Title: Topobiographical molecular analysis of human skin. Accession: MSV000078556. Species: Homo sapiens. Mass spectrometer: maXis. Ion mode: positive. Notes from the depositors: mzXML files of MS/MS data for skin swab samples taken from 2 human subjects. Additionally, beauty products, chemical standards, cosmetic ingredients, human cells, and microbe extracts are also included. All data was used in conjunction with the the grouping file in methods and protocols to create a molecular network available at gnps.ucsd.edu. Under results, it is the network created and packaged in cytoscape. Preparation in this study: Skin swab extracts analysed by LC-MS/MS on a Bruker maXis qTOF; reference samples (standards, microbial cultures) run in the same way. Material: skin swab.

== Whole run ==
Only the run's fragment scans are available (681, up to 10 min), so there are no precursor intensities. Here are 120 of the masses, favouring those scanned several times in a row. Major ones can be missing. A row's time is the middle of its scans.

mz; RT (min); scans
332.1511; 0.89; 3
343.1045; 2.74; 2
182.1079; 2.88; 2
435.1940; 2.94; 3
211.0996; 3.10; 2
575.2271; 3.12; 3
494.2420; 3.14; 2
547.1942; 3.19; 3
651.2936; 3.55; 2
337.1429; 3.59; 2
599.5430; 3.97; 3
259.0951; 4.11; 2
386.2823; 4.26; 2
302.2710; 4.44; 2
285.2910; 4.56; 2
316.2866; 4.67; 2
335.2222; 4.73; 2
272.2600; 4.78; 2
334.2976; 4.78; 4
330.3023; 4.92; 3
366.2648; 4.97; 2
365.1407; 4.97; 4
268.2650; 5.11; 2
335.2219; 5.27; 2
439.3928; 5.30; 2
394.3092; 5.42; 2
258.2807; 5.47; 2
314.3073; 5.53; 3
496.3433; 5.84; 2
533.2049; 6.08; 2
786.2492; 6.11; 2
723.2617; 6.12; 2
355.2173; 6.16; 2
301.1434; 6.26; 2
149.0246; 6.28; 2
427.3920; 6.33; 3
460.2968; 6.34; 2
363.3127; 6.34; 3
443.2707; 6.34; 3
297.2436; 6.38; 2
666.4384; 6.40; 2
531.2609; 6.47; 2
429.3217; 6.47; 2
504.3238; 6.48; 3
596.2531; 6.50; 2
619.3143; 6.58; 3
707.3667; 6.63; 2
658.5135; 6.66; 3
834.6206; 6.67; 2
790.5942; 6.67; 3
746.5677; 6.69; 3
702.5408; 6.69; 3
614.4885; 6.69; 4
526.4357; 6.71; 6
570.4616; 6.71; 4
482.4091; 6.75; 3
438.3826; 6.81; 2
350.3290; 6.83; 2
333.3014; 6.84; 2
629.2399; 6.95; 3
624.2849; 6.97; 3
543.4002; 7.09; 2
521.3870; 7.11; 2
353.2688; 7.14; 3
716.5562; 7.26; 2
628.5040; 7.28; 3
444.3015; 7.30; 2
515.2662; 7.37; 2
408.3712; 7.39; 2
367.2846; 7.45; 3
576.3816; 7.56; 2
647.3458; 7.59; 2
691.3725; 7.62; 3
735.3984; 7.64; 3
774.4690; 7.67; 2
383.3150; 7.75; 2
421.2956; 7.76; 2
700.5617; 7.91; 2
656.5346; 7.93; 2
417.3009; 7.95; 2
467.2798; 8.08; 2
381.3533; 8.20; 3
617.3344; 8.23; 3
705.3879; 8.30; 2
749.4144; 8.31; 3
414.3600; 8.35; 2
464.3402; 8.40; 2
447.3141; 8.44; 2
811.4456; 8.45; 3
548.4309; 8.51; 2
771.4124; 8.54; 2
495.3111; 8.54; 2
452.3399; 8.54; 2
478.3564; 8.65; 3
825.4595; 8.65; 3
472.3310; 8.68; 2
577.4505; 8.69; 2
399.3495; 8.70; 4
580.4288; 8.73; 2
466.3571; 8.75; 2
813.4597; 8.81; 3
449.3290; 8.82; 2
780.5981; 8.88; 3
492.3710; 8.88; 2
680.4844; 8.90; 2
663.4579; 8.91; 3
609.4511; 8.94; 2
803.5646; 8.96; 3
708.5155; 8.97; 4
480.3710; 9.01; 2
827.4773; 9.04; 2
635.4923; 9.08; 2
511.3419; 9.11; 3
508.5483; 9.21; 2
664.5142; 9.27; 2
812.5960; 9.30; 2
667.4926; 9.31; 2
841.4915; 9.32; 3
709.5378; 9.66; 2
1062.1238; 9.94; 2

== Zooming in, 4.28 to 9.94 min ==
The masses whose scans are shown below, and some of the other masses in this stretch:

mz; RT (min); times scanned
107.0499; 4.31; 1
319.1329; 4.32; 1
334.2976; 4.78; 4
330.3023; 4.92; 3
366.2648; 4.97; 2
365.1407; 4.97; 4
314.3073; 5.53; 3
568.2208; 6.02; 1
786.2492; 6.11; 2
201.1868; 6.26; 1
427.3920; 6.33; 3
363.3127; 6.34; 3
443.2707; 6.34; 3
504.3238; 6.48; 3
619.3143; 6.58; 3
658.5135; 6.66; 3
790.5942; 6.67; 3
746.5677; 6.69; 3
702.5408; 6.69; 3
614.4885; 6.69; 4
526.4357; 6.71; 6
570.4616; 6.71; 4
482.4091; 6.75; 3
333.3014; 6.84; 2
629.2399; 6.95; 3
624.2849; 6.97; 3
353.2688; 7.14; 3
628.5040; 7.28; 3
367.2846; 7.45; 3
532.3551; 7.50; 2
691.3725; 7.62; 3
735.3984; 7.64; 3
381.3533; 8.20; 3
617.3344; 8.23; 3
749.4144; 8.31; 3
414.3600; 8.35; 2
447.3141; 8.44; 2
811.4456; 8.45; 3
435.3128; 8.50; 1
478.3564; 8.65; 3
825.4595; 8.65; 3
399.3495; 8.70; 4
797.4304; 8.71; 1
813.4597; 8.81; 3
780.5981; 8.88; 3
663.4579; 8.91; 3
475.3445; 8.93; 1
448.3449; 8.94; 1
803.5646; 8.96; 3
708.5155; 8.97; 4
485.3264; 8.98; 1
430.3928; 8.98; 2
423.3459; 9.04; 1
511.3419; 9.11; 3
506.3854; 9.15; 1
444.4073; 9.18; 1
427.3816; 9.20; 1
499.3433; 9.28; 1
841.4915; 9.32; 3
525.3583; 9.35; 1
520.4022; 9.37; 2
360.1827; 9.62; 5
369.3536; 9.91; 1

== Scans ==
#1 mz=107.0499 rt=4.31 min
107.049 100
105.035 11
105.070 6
Ion formula probably C7H7O+. Possibly formed in the source.

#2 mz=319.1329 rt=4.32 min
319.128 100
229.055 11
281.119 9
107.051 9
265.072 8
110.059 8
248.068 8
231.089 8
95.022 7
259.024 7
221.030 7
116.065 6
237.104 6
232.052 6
Composition C19H20NaO3+; not identified further. This ion alone may not settle the call.

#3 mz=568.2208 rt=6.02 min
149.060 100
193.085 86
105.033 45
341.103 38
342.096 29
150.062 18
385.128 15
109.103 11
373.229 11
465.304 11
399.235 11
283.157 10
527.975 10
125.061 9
Ion formula probably C30H34NO10+. This scan alone may not settle the call.
Annotated peaks: m/z 105.033 C7H5O+; m/z 125.061 C7H9O2+; m/z 149.060 C9H9O2+; m/z 193.085 C11H13O3+; m/z 342.096 C18H16NO6+; m/z 385.128 C21H21O7+

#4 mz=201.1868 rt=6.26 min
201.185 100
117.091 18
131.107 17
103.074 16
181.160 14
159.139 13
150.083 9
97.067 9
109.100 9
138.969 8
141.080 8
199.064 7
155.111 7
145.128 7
Ion formula probably C12H25O2+.

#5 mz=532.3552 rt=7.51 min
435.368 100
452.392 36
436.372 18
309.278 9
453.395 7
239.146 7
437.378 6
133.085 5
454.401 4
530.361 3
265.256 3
Ion formula probably C24H54NO9S+. This scan alone may not settle the call.
Ranked candidates for C24H50O9S [M+NH4]+: CCCCCCCCCCCCCCOCCOCCOCCOCCOCCOS(=O)(=O)O, p=0.33; none of these, p=0.67
Annotated peaks: m/z 133.085 C6H13O3+; m/z 435.368 C24H51O6+ (loss of H3NO3S)

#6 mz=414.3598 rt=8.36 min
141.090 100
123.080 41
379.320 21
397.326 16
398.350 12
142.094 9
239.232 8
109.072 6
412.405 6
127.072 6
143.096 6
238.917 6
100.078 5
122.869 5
Ion formula probably C24H48NO4+.
Annotated peaks: m/z 123.080 C8H11O+; m/z 141.090 C8H13O2+; m/z 379.320 C24H43O3+ (loss of H2O + NH3); m/z 397.326 C24H45O4+ (loss of NH3)

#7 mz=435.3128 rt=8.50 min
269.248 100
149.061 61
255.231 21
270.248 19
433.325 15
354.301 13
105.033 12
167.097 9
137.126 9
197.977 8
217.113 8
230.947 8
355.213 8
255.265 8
C26H43O5+; most likely C26H42O5 as [M+H]+. No structure assigned. Class: Benzene and substituted derivatives. This scan alone may not settle the call.
Ranked candidates for C26H42O5 [M+H]+: CCCCCCCCCCCCCCC(=O)OCCOCCOC(=O)c1ccccc1 (in silico), p=0.13; none of these, p=0.87
Annotated peaks: m/z 105.033 C7H5O+; m/z 149.061 C9H9O2+; m/z 255.231 C16H31O2+; m/z 255.265 C17H35O+; m/z 269.248 C17H33O2+

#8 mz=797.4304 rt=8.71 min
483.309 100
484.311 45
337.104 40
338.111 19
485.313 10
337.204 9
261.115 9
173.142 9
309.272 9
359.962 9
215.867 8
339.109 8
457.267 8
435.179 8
Ion formula probably C41H65O15+.
Annotated peaks: m/z 337.104 C20H17O5+; m/z 457.267 C20H41O11+

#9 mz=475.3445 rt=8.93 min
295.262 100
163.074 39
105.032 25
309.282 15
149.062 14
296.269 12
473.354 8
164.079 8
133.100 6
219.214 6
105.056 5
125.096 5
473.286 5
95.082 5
[M+H]+ of C29H46O5; a weak lead is 2-[2-[(Z)-octadec-9-enoyl]oxyethoxy]ethyl benzoate, CCCCCCCCC=CCCCCCCCC(=O)OCCOCCOC(=O)c1ccccc1 or something close to it.
Annotated peaks: m/z 105.032 C7H5O+; m/z 125.096 C8H13O+; m/z 133.100 C10H13+; m/z 163.074 C10H11O2+; m/z 295.262 C19H35O2+

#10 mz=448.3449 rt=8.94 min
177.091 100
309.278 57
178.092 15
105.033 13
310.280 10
C27H46NO4+; most likely C27H42O4 as [M+NH4]+. No structure assigned. This scan alone may not settle the call.
Annotated peaks: m/z 105.033 C7H5O+; m/z 177.091 C11H13O2+; m/z 309.278 C20H37O2+

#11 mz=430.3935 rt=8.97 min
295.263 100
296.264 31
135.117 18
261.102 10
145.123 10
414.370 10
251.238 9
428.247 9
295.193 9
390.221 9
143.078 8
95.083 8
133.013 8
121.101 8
Ion formula probably C25H52NO4+. Some main peaks are unassigned, so the spectrum may be mixed.

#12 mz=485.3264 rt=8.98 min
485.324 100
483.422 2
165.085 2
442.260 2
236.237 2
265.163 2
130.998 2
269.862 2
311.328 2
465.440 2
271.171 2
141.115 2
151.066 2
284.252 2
Composition C28H46NaO5+; not identified further. This ion alone may not settle the call.

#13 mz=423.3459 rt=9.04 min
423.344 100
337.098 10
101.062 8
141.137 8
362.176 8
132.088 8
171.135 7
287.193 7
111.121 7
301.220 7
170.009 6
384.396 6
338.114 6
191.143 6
Composition C24H48NaO4+; not identified further. This ion alone may not settle the call.

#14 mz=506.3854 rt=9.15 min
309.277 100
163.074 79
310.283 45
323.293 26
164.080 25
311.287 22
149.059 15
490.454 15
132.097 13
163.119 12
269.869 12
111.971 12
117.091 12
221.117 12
Ion formula probably C30H52NO5+. This scan alone may not settle the call.
Annotated peaks: m/z 117.091 C6H13O2+; m/z 149.059 C9H9O2+; m/z 163.074 C10H11O2+; m/z 221.117 C13H17O3+; m/z 309.277 C20H37O2+; m/z 323.293 C21H39O2+

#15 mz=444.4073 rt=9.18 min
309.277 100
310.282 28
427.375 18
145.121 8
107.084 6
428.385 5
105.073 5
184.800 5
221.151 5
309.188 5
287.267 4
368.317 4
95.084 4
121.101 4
Composition C26H54NO4+; not identified further. Some main peaks are unassigned, so the spectrum may be mixed.

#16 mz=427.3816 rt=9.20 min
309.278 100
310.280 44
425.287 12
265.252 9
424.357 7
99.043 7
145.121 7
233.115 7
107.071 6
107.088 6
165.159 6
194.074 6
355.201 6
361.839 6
C26H51O4+; most likely C26H50O4 as [M+H]+. No structure assigned. This scan alone may not settle the call.
Ranked candidates for C26H50O4 [M+H]+: 2-(2-butoxyethoxy)ethyl (Z)-octadec-9-enoate, CCCCCCCCC=CCCCCCCCC(=O)OCCOCCOCCCC, p=0.39; none of these, p=0.61
Annotated peaks: m/z 99.043 C5H7O2+; m/z 107.071 C4H11O3+; m/z 145.121 C8H17O2+; m/z 265.252 C18H33O+; m/z 309.278 C20H37O2+

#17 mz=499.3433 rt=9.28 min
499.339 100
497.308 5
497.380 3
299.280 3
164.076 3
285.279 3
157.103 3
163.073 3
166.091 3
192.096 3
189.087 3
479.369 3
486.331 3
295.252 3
Ion formula probably C29H48NaO5+. This ion alone may not settle the call.

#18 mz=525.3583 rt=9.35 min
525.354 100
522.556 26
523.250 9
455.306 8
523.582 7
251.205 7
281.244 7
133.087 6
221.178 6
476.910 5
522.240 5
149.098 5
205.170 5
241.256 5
Ion formula probably C31H50NaO5+. This ion alone may not settle the call.

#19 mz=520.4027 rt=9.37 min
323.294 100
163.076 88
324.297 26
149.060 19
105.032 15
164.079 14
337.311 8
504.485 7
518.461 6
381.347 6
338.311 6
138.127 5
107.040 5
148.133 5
C31H54NO5+; most likely C31H50O5 as [M+NH4]+. No structure assigned.
Annotated peaks: m/z 105.032 C7H5O+; m/z 149.060 C9H9O2+; m/z 163.076 C10H11O2+; m/z 323.294 C21H39O2+; m/z 337.311 C22H41O2+; m/z 381.347 C28H45+

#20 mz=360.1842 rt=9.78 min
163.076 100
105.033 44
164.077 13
Likely Di(propylene glycol) dibenzoate, CC(COCC(C)OC(=O)c1ccccc1)OC(=O)c1ccccc1 or a close isomer (C20H22O5, [M+NH4]+). Class: Benzene and substituted derivatives.
Ranked candidates for C20H22O5 [M+NH4]+: Di(propylene glycol) dibenzoate, CC(COCC(C)OC(=O)c1ccccc1)OC(=O)c1ccccc1, p=0.34; 2-(2-benzoyloxypropoxy)propyl benzoate, CC(COC(=O)c1ccccc1)OCC(C)OC(=O)c1ccccc1, p=0.14; 2-(1-benzoyloxypropan-2-yloxy)propyl benzoate, CC(COC(=O)c1ccccc1)OC(C)COC(=O)c1ccccc1, p=0.06; 3-(3-benzoyloxypropoxy)propyl benzoate, O=C(OCCCOCCCOC(=O)c1ccccc1)c1ccccc1, p=0.04; none of these, p=0.42
Annotated peaks: m/z 105.033 C7H5O+; m/z 163.076 C10H11O2+

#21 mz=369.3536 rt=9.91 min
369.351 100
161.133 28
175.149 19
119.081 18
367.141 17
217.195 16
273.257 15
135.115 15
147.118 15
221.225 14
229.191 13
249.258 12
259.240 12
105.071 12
Ion formula probably C27H45+.

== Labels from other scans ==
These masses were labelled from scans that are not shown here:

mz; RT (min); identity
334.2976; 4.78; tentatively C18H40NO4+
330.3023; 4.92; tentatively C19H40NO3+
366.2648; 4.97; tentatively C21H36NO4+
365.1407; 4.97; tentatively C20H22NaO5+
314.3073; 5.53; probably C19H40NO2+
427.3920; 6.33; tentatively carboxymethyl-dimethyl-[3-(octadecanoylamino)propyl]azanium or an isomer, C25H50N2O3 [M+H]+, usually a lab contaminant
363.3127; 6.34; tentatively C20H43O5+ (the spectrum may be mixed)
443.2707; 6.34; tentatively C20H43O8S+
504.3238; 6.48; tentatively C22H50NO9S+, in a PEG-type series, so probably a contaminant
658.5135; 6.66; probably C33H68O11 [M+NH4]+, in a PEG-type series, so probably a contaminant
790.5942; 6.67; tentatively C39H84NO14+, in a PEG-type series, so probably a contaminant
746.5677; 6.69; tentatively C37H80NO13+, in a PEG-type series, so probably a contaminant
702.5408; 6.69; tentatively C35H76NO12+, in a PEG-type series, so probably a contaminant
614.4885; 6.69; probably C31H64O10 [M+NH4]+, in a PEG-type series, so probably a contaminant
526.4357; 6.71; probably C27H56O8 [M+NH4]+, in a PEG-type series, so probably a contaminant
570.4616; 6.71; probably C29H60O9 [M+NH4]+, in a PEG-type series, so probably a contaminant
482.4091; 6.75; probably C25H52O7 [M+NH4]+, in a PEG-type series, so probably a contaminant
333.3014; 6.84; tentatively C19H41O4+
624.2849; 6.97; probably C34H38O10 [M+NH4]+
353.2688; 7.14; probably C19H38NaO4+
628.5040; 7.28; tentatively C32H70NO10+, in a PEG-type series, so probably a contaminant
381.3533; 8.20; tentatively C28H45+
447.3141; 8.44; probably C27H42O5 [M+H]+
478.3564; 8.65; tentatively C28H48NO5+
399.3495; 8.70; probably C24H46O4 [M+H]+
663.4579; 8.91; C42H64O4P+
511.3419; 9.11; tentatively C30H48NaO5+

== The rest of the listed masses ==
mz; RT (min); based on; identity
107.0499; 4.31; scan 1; tentatively C7H7O+
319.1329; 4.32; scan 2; probably C19H20NaO3+
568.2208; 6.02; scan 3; tentatively C30H34NO10+
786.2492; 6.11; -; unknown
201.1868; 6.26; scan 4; tentatively C12H25O2+
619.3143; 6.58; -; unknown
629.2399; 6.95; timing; probably [M+Na]+ of the molecule that gives 624.2849 (C34H38O10)
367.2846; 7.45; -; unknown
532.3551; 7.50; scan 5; tentatively C24H54NO9S+, in a PEG-type series, so probably a contaminant
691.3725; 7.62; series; probably an ethoxylated polymer, in a series with steps of C2H4O
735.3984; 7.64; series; probably an ethoxylated polymer, in a series with steps of C2H4O
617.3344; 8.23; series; probably an ethoxylated polymer, in a series with steps of C2H4O
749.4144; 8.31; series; probably an ethoxylated polymer, in a series with steps of C2H4O
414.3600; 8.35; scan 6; tentatively C24H48NO4+
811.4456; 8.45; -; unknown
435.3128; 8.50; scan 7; probably C26H42O5 [M+H]+
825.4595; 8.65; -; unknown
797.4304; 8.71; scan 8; tentatively C41H65O15+
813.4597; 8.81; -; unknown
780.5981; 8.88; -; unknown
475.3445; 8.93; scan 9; tentatively 2-[2-[(Z)-octadec-9-enoyl]oxyethoxy]ethyl benzoate or an isomer, C29H46O5 [M+H]+, usually a lab contaminant
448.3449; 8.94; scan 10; probably C27H42O4 [M+NH4]+
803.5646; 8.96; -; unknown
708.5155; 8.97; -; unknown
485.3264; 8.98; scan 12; probably C28H46NaO5+
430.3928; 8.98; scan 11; tentatively C25H52NO4+ (the spectrum may be mixed)
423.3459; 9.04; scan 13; probably C24H48NaO4+
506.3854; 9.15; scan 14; tentatively C30H52NO5+
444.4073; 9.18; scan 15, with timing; probably [M+NH4]+ of the molecule that gives 427.3816 (C26H50O4)
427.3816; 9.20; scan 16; probably C26H50O4 [M+H]+
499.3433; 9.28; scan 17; tentatively C29H48NaO5+
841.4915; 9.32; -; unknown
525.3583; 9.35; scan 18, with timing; probably [M+Na]+ of the molecule that gives 520.4022 (C31H50O5)
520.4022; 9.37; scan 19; probably C31H50O5 [M+NH4]+
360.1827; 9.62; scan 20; likely Di(propylene glycol) dibenzoate or an isomer, C20H22O5 [M+NH4]+, usually a lab contaminant
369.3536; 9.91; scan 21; tentatively C27H45+

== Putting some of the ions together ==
- At 6.97 min, 2 masses probably come from one molecule, C34H38O10: 624.2849 [M+NH4]+ and 629.2399 [M+Na]+.
- At 9.20 min, 2 masses probably come from one molecule, C26H50O4: 427.3816 [M+H]+ and 444.4073 [M+NH4]+.
- At 9.37 min, 2 masses probably come from one molecule, C31H50O5: 520.4022 [M+NH4]+ and 525.3583 [M+Na]+.